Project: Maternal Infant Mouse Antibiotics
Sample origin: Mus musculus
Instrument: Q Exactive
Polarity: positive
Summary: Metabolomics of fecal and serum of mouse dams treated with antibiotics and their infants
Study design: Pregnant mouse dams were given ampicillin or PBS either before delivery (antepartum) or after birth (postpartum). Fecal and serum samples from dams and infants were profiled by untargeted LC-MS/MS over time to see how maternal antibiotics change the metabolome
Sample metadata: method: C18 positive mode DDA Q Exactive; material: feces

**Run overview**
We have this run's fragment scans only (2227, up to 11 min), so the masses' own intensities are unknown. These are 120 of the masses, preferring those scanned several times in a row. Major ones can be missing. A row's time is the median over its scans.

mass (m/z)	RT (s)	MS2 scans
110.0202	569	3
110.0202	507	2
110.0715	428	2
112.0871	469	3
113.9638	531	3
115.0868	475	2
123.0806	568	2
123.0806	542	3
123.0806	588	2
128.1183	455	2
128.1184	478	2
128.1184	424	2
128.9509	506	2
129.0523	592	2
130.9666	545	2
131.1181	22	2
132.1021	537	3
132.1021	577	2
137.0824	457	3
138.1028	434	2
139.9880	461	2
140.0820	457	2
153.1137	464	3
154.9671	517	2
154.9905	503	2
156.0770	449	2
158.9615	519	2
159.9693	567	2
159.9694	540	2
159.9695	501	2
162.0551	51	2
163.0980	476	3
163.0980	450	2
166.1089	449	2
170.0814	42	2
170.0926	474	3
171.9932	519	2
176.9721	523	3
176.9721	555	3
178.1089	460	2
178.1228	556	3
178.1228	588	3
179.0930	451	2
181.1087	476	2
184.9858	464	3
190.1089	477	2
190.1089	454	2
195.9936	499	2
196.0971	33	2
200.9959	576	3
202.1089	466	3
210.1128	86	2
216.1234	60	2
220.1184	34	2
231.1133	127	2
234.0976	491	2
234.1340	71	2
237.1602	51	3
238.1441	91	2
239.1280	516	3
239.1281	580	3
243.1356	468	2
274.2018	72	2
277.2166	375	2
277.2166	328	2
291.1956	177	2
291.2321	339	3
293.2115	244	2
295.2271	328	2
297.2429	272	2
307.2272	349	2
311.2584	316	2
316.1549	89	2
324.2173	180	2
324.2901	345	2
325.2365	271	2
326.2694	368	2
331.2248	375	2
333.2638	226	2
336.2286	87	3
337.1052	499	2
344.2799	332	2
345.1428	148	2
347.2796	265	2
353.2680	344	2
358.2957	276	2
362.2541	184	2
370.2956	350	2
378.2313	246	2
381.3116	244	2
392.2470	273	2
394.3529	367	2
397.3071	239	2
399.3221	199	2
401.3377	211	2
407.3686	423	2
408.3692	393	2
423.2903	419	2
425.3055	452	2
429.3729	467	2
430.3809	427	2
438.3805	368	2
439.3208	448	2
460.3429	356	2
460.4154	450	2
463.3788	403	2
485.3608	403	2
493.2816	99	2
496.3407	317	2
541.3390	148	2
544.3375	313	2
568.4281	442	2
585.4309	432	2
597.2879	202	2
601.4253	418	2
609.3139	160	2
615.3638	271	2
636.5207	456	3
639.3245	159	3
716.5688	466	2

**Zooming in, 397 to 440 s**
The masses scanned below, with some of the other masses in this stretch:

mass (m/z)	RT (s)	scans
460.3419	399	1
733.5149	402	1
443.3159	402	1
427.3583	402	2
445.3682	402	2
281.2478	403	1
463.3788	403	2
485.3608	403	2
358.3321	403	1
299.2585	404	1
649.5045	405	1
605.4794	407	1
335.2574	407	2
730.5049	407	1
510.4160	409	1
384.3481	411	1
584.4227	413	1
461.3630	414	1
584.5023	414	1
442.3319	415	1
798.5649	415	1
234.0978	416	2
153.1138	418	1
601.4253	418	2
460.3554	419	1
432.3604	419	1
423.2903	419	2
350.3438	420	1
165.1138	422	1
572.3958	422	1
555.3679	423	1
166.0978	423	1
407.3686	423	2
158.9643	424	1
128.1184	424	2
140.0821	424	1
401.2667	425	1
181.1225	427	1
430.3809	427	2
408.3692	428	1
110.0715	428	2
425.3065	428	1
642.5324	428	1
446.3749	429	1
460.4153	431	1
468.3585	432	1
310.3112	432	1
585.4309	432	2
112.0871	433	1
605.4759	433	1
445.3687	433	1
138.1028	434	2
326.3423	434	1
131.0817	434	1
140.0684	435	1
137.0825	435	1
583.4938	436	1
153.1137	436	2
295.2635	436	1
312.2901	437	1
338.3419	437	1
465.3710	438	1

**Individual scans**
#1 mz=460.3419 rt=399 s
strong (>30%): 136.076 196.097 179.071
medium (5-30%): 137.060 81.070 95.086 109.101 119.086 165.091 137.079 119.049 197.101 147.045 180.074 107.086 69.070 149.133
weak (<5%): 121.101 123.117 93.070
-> Level 3: related to FA 18:1 amide of tyrosine, with +CH2 (+14.0157 Da). 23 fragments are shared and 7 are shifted. Ion C28H46NO4+, neutral C28H45NO4. Most simply one more CH2 (methylated form or homolog), position undetermined. Treat the relationship as a lead only.
Assigned peaks:
  196.097 C10H14NO3+
  179.071 C10H11O3+
  165.091 C10H13O2+
  149.133 C11H17+
  147.045 C9H7O2+
  137.060 C8H9O2+
  136.076 C8H10NO+
  123.117 C9H15+
  119.086 C9H11+
  119.049 C8H7O+
  109.101 C8H13+
  107.086 C8H11+
  95.086 C7H11+
  93.070 C7H9+
  81.070 C6H9+
  69.070 C5H9+

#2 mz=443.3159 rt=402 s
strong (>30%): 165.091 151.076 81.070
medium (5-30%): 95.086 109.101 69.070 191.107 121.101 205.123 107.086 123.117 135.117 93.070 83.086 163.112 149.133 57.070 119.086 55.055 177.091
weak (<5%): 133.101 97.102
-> Tentative composition C28H43O4+. Another ion of the same compound would help confirm this.
Assigned peaks:
  205.123 C13H17O2+
  191.107 C12H15O2+
  177.091 C11H13O2+
  165.091 C10H13O2+
  163.112 C11H15O+
  151.076 C9H11O2+
  149.133 C11H17+
  123.117 C9H15+
  119.086 C9H11+
  109.101 C8H13+
  107.086 C8H11+
  97.102 C7H13+
  95.086 C7H11+
  93.070 C7H9+
  83.086 C6H11+
  81.070 C6H9+
  69.070 C5H9+
  57.070 C4H9+
  55.055 C4H7+

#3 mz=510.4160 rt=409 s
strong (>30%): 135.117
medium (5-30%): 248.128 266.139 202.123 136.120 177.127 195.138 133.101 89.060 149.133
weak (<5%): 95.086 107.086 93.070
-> Ion formula C30H56NO5+; adduct and structure open.
Assigned peaks:
  266.139 C14H20NO4+
  248.128 C14H18NO3+
  202.123 C13H16NO+
  195.138 C12H19O2+
  177.127 C12H17O+
  149.133 C11H17+
  107.086 C8H11+
  95.086 C7H11+
  93.070 C7H9+

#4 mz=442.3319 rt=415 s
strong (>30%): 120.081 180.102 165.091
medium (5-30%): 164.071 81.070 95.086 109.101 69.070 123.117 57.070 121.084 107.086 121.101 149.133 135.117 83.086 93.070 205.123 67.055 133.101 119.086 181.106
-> Likely formula C28H43NO3 ([M+H]+, ion C28H44NO3+). Likely class: Carboxylic acids and derivatives.
Assigned peaks:
  205.123 C13H17O2+
  180.102 C10H14NO2+
  165.091 C10H13O2+
  164.071 C9H10NO2+
  149.133 C11H17+
  123.117 C9H15+
  120.081 C8H10N+
  119.086 C9H11+
  109.101 C8H13+
  107.086 C8H11+
  95.086 C7H11+
  93.070 C7H9+
  83.086 C6H11+
  81.070 C6H9+
  69.070 C5H9+
  67.055 C5H7+
  57.070 C4H9+

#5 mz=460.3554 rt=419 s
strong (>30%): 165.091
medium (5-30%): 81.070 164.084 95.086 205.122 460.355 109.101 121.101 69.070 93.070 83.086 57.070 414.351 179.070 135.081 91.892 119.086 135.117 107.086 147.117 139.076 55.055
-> Level 4: C25H50NO4P | [M+H]+.
Assigned peaks:
  460.355 precursor
  147.117 C11H15+
  135.081 C9H11O+
  119.086 C9H11+
  109.101 C8H13+
  107.086 C8H11+
  95.086 C7H11+
  93.070 C7H9+
  83.086 C6H11+
  81.070 C6H9+
  69.070 C5H9+
  57.070 C4H9+
  55.055 C4H7+

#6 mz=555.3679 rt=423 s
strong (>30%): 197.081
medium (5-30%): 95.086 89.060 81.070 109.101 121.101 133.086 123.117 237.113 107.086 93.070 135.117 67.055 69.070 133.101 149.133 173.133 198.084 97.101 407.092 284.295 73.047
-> Ion formula C34H51O6+; adduct and structure open. A better scan would help confirm this.
Assigned peaks:
  237.113 C13H17O4+
  197.081 C10H13O4+
  173.133 C13H17+
  149.133 C11H17+
  123.117 C9H15+
  109.101 C8H13+
  107.086 C8H11+
  97.101 C7H13+
  95.086 C7H11+
  93.070 C7H9+
  81.070 C6H9+
  69.070 C5H9+
  67.055 C5H7+

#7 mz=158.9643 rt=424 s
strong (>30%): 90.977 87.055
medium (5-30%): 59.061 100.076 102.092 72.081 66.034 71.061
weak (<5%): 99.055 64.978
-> Likely salt cluster ion. A better scan would help confirm this.

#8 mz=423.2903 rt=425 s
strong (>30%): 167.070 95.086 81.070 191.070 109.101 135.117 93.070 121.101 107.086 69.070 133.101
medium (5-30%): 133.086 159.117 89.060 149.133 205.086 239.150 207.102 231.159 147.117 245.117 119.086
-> Small ions: 167.070 C9H11O3+, 159.117 C12H15+, 149.133 C11H17+, 147.117 C11H15+, 119.086 C9H11+, 109.101 C8H13+, 107.086 C8H11+, 95.086 C7H11+, 93.070 C7H9+, 89.060 C4H9O2+, 81.070 C6H9+, 69.070 C5H9+. Possible markers: 89.060 (polyethylene glycol unit).

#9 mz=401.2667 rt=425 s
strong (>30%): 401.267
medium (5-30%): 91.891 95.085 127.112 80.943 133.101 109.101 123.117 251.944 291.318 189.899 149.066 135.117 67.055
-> Ion formula C23H38NaO4+; adduct and structure open. Another ion of the same compound would help confirm this.

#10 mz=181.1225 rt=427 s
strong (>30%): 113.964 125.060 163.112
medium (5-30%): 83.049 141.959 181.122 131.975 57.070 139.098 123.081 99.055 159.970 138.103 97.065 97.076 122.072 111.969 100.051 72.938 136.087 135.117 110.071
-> Likely formula C11H16O2 ([M+H]+, ion C11H17O2+).

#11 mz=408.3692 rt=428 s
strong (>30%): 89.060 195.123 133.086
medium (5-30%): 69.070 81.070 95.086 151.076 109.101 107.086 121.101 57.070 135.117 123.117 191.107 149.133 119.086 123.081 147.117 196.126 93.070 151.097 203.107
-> Tentatively 2-[2-[2-(2-tetradecoxyethoxy)ethoxy]ethoxy]ethanol, CCCCCCCCCCCCCCOCCOCCOCCOCCO or a related isomer (C22H46O5, [M+NH4]+). Likely class: Organooxygen compounds. A better scan would help confirm this.
Assigned peaks:
  195.123 C8H19O5+
  151.097 C6H15O4+
  149.133 C11H17+
  147.117 C11H15+
  123.117 C9H15+
  123.081 C8H11O+
  119.086 C9H11+
  109.101 C8H13+
  107.086 C8H11+
  95.086 C7H11+
  93.070 C7H9+
  81.070 C6H9+
  69.070 C5H9+
  57.070 C4H9+

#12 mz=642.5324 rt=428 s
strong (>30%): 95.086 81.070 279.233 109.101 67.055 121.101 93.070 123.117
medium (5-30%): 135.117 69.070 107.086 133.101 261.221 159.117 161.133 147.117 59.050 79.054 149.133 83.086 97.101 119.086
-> Tentative composition C37H72NO7+.
Assigned peaks:
  279.233 C18H31O2+
  261.221 C18H29O+
  161.133 C12H17+
  159.117 C12H15+
  149.133 C11H17+
  147.117 C11H15+
  123.117 C9H15+
  119.086 C9H11+
  109.101 C8H13+
  107.086 C8H11+
  97.101 C7H13+
  95.086 C7H11+
  93.070 C7H9+
  83.086 C6H11+
  81.070 C6H9+
  79.054 C6H7+
  69.070 C5H9+
  67.055 C5H7+
  59.050 C3H7O+

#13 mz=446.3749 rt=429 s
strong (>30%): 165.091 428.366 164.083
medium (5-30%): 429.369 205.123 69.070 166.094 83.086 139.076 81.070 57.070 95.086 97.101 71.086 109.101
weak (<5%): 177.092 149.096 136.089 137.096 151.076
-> Mass differences fit H2O to 428.366. Small ions: 165.091 C10H13O2+, 139.076 C8H11O2+, 109.101 C8H13+, 97.101 C7H13+, 95.086 C7H11+, 83.086 C6H11+, 81.070 C6H9+, 71.086 C5H11+, 69.070 C5H9+, 57.070 C4H9+.

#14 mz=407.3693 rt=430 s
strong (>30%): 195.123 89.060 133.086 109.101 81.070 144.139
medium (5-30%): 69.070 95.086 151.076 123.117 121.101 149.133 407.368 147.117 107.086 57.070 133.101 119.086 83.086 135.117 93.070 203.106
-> Small ions: 151.076 C9H11O2+, 149.133 C11H17+, 147.117 C11H15+, 144.139 C8H18NO+, 123.117 C9H15+, 119.086 C9H11+, 109.101 C8H13+, 107.086 C8H11+, 95.086 C7H11+, 93.070 C7H9+, 89.060 C4H9O2+, 83.086 C6H11+, 81.070 C6H9+, 69.070 C5H9+, 57.070 C4H9+. Possible markers: 89.060 (polyethylene glycol unit).

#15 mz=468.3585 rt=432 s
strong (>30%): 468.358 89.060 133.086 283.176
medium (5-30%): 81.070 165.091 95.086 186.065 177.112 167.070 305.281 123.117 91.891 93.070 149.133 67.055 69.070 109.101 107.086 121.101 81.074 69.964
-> Small ions: 165.091 C10H13O2+, 149.133 C11H17+, 123.117 C9H15+, 109.101 C8H13+, 107.086 C8H11+, 95.086 C7H11+, 93.070 C7H9+, 89.060 C4H9O2+, 81.070 C6H9+, 69.070 C5H9+, 67.055 C5H7+. Possible markers: 89.060 (polyethylene glycol unit).

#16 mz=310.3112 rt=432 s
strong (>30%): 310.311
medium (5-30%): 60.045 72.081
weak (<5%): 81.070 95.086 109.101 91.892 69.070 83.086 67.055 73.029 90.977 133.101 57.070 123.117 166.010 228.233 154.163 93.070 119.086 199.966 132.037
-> Tentative composition C20H40NO+.
Assigned peaks:
  310.311 precursor
  228.233 C14H30NO+ (loss of C6H10)
  123.117 C9H15+
  119.086 C9H11+
  109.101 C8H13+
  95.086 C7H11+
  93.070 C7H9+
  83.086 C6H11+
  81.070 C6H9+
  72.081 C4H10N+
  69.070 C5H9+
  67.055 C5H7+
  60.045 C2H6NO+
  57.070 C4H9+

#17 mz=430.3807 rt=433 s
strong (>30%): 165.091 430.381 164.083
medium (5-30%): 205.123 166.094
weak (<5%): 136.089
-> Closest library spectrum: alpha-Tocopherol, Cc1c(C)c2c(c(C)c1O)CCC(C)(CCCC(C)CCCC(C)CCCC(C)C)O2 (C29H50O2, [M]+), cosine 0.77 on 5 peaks; too weak to name it. Small ions: 165.091 C10H13O2+.

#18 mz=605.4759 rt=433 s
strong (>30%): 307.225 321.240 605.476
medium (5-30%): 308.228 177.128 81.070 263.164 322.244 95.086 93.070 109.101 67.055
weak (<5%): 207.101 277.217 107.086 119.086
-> Tentative formulas, best first: C35H66NaO6+ 0.09. Small ions: 109.101 C8H13+, 95.086 C7H11+, 93.070 C7H9+, 81.070 C6H9+, 67.055 C5H7+.

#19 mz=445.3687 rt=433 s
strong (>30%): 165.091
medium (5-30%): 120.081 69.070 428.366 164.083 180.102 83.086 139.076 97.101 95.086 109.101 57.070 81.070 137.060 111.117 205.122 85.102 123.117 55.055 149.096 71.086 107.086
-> Tentative formulas, best first: C29H49O3+ 0.66. If C29H49O3+: assigned ions: 205.122 C13H17O2+, 165.091 C10H13O2+, 149.096 C10H13O+, 139.076 C8H11O2+, 137.060 C8H9O2+, 123.117 C9H15+, 111.117 C8H15+, 109.101 C8H13+, 107.086 C8H11+, 97.101 C7H13+, 95.086 C7H11+, 85.102 C6H13+, 83.086 C6H11+, 81.070 C6H9+, 71.086 C5H11+, 69.070 C5H9+, 57.070 C4H9+, 55.055 C4H7+.

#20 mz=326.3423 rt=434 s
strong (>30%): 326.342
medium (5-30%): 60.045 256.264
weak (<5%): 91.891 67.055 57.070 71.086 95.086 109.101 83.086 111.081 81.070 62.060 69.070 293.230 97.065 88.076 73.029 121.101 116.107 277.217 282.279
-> [M+H]+ of C21H43NO; probably amylamine-C16:0, CCCCCCCCCCCCCCCC(=O)NCCCCC or a near isomer.
Assigned peaks:
  326.342 precursor
  282.279 C18H36NO+ (loss of C3H8)
  256.264 C16H34NO+ (loss of C5H10)
  116.107 C6H14NO+
  111.081 C7H11O+
  109.101 C8H13+
  97.065 C6H9O+
  95.086 C7H11+
  88.076 C4H10NO+
  83.086 C6H11+
  81.070 C6H9+
  71.086 C5H11+
  69.070 C5H9+
  67.055 C5H7+
  62.060 C2H8NO+
  60.045 C2H6NO+
  57.070 C4H9+
Possible structures for C21H43NO [M+H]+ (probability):
  0.07 amylamine-C16:0, CCCCCCCCCCCCCCCC(=O)NCCCCC
  0.04 N-nonadecylacetamide, CCCCCCCCCCCCCCCCCCCNC(C)=O
  0.89 none of these

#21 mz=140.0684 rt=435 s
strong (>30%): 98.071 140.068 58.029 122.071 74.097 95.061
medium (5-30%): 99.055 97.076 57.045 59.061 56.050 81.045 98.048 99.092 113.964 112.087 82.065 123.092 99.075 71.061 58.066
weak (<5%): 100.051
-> Ion formula C5H11NNaO2+; adduct and structure open. Another ion of the same compound would help confirm this.

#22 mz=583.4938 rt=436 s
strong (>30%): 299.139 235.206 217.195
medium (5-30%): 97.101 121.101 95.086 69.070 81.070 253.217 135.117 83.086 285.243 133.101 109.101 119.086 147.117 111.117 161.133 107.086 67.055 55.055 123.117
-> Small ions: 161.133 C12H17+, 147.117 C11H15+, 123.117 C9H15+, 119.086 C9H11+, 111.117 C8H15+, 109.101 C8H13+, 107.086 C8H11+, 97.101 C7H13+, 95.086 C7H11+, 83.086 C6H11+, 81.070 C6H9+, 69.070 C5H9+, 67.055 C5H7+, 55.055 C4H7+.

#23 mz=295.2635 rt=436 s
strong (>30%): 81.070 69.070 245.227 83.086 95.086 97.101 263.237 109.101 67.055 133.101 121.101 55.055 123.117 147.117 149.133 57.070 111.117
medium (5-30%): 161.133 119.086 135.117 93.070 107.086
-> A weak lead: FA 18:1;O methyl ester, C19H36O3, [M+H-H2O]+.
Assigned peaks:
  263.237 C18H31O+ (loss of CH4O)
  245.227 C18H29+
  161.133 C12H17+
  149.133 C11H17+
  147.117 C11H15+
  123.117 C9H15+
  119.086 C9H11+
  111.117 C8H15+
  109.101 C8H13+
  107.086 C8H11+
  97.101 C7H13+
  95.086 C7H11+
  93.070 C7H9+
  83.086 C6H11+
  81.070 C6H9+
  69.070 C5H9+
  67.055 C5H7+
  57.070 C4H9+
  55.055 C4H7+

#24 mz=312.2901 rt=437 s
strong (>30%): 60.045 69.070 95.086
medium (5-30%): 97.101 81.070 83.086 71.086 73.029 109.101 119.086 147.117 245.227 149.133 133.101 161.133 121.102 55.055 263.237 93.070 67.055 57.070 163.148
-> Ion formula C19H38NO2+; adduct and structure open.
Assigned peaks:
  263.237 C18H31O+
  245.227 C18H29+
  163.148 C12H19+
  161.133 C12H17+
  149.133 C11H17+
  147.117 C11H15+
  119.086 C9H11+
  109.101 C8H13+
  97.101 C7H13+
  95.086 C7H11+
  93.070 C7H9+
  83.086 C6H11+
  81.070 C6H9+
  73.029 C3H5O2+
  71.086 C5H11+
  69.070 C5H9+
  67.055 C5H7+
  57.070 C4H9+
  55.055 C4H7+

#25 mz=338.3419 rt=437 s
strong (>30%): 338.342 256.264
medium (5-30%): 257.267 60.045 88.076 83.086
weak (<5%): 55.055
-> [M+H]+ of C22H43NO; probably N-cyclohexylhexadecanamide, CCCCCCCCCCCCCCCC(=O)NC1CCCCC1 or a near isomer. Likely class: Fatty Acyls.
Assigned peaks:
  338.342 precursor
  256.264 C16H34NO+ (loss of C6H10)
  88.076 C4H10NO+
  83.086 C6H11+
  60.045 C2H6NO+
  55.055 C4H7+

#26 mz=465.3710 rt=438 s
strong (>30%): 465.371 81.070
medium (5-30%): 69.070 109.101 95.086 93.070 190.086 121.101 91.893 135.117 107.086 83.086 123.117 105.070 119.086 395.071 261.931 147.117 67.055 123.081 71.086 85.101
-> Likely formula C30H50O2 ([M+Na]+, ion C30H50NaO2+). Likely class: Prenol lipids. Another ion of the same compound would help confirm this.
Assigned peaks:
  465.371 precursor
  147.117 C11H15+
  123.117 C9H15+
  123.081 C8H11O+
  119.086 C9H11+
  109.101 C8H13+
  107.086 C8H11+
  105.070 C8H9+
  95.086 C7H11+
  93.070 C7H9+
  85.101 C6H13+
  83.086 C6H11+
  81.070 C6H9+
  71.086 C5H11+
  69.070 C5H9+
  67.055 C5H7+

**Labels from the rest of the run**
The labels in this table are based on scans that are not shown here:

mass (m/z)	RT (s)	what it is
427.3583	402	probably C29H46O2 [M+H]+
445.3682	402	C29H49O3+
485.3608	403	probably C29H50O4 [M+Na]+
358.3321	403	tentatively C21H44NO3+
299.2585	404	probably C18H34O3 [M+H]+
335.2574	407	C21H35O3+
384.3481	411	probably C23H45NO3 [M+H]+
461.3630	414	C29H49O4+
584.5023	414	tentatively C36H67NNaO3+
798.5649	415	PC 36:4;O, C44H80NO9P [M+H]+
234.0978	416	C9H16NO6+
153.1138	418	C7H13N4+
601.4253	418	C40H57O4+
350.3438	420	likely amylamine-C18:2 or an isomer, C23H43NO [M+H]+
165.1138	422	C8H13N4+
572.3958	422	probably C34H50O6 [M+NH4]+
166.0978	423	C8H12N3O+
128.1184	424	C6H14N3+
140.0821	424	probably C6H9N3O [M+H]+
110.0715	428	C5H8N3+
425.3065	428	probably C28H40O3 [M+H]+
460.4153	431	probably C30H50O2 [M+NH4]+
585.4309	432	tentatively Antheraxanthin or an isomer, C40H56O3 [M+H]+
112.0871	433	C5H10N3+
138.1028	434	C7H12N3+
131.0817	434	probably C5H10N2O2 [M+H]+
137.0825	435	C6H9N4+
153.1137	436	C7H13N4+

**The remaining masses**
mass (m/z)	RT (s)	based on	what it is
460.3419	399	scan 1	C28H46NO4+
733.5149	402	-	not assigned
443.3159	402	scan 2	tentatively C28H43O4+
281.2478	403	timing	probably [M+H-H2O]+ of the molecule that gives 299.2585 (C18H34O3)
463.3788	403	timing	probably [M+H]+ of the molecule that gives 485.3608 (C29H50O4)
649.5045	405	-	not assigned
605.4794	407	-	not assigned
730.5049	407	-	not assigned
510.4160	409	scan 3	C30H56NO5+
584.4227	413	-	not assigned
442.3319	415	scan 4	probably C28H43NO3 [M+H]+
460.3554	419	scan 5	probably C25H50NO4P [M+H]+
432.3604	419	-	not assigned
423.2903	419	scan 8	not assigned
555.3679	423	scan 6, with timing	probably [M+H]+ of the molecule that gives 572.3958 (C34H50O6)
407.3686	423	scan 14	not assigned
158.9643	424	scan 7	probably a salt cluster ion
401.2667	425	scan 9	probably C23H38NaO4+
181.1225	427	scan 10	probably C11H16O2 [M+H]+
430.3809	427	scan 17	not assigned
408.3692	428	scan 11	tentatively 2-[2-[2-(2-tetradecoxyethoxy)ethoxy]ethoxy]ethanol or an isomer, C22H46O5 [M+NH4]+, usually a lab contaminant
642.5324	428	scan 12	tentatively C37H72NO7+
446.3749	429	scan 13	not assigned
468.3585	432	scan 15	not assigned
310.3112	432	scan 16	tentatively C20H40NO+
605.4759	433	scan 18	not assigned
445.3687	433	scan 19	not assigned
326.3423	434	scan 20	likely amylamine-C16:0 or an isomer, C21H43NO [M+H]+, usually a lab contaminant
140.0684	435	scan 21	probably C5H11NNaO2+
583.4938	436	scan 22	not assigned
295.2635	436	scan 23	tentatively FA 18:1;O methyl ester, C19H36O3 [M+H-H2O]+
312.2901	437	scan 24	C19H38NO2+
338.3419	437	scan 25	likely N-cyclohexylhexadecanamide or an isomer, C22H43NO [M+H]+, usually a lab contaminant
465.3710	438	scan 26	probably C30H50O2 [M+Na]+

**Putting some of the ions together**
- At 403 s, 2 masses probably come from one molecule, C29H50O4: 485.3608 [M+Na]+ and 463.3788 [M+H]+.
- At 404 s, 2 masses probably come from one molecule, C18H34O3: 299.2585 [M+H]+ and 281.2478 [M+H-H2O]+.
- At 422 s, 2 masses probably come from one molecule, C34H50O6: 572.3958 [M+NH4]+ and 555.3679 [M+H]+.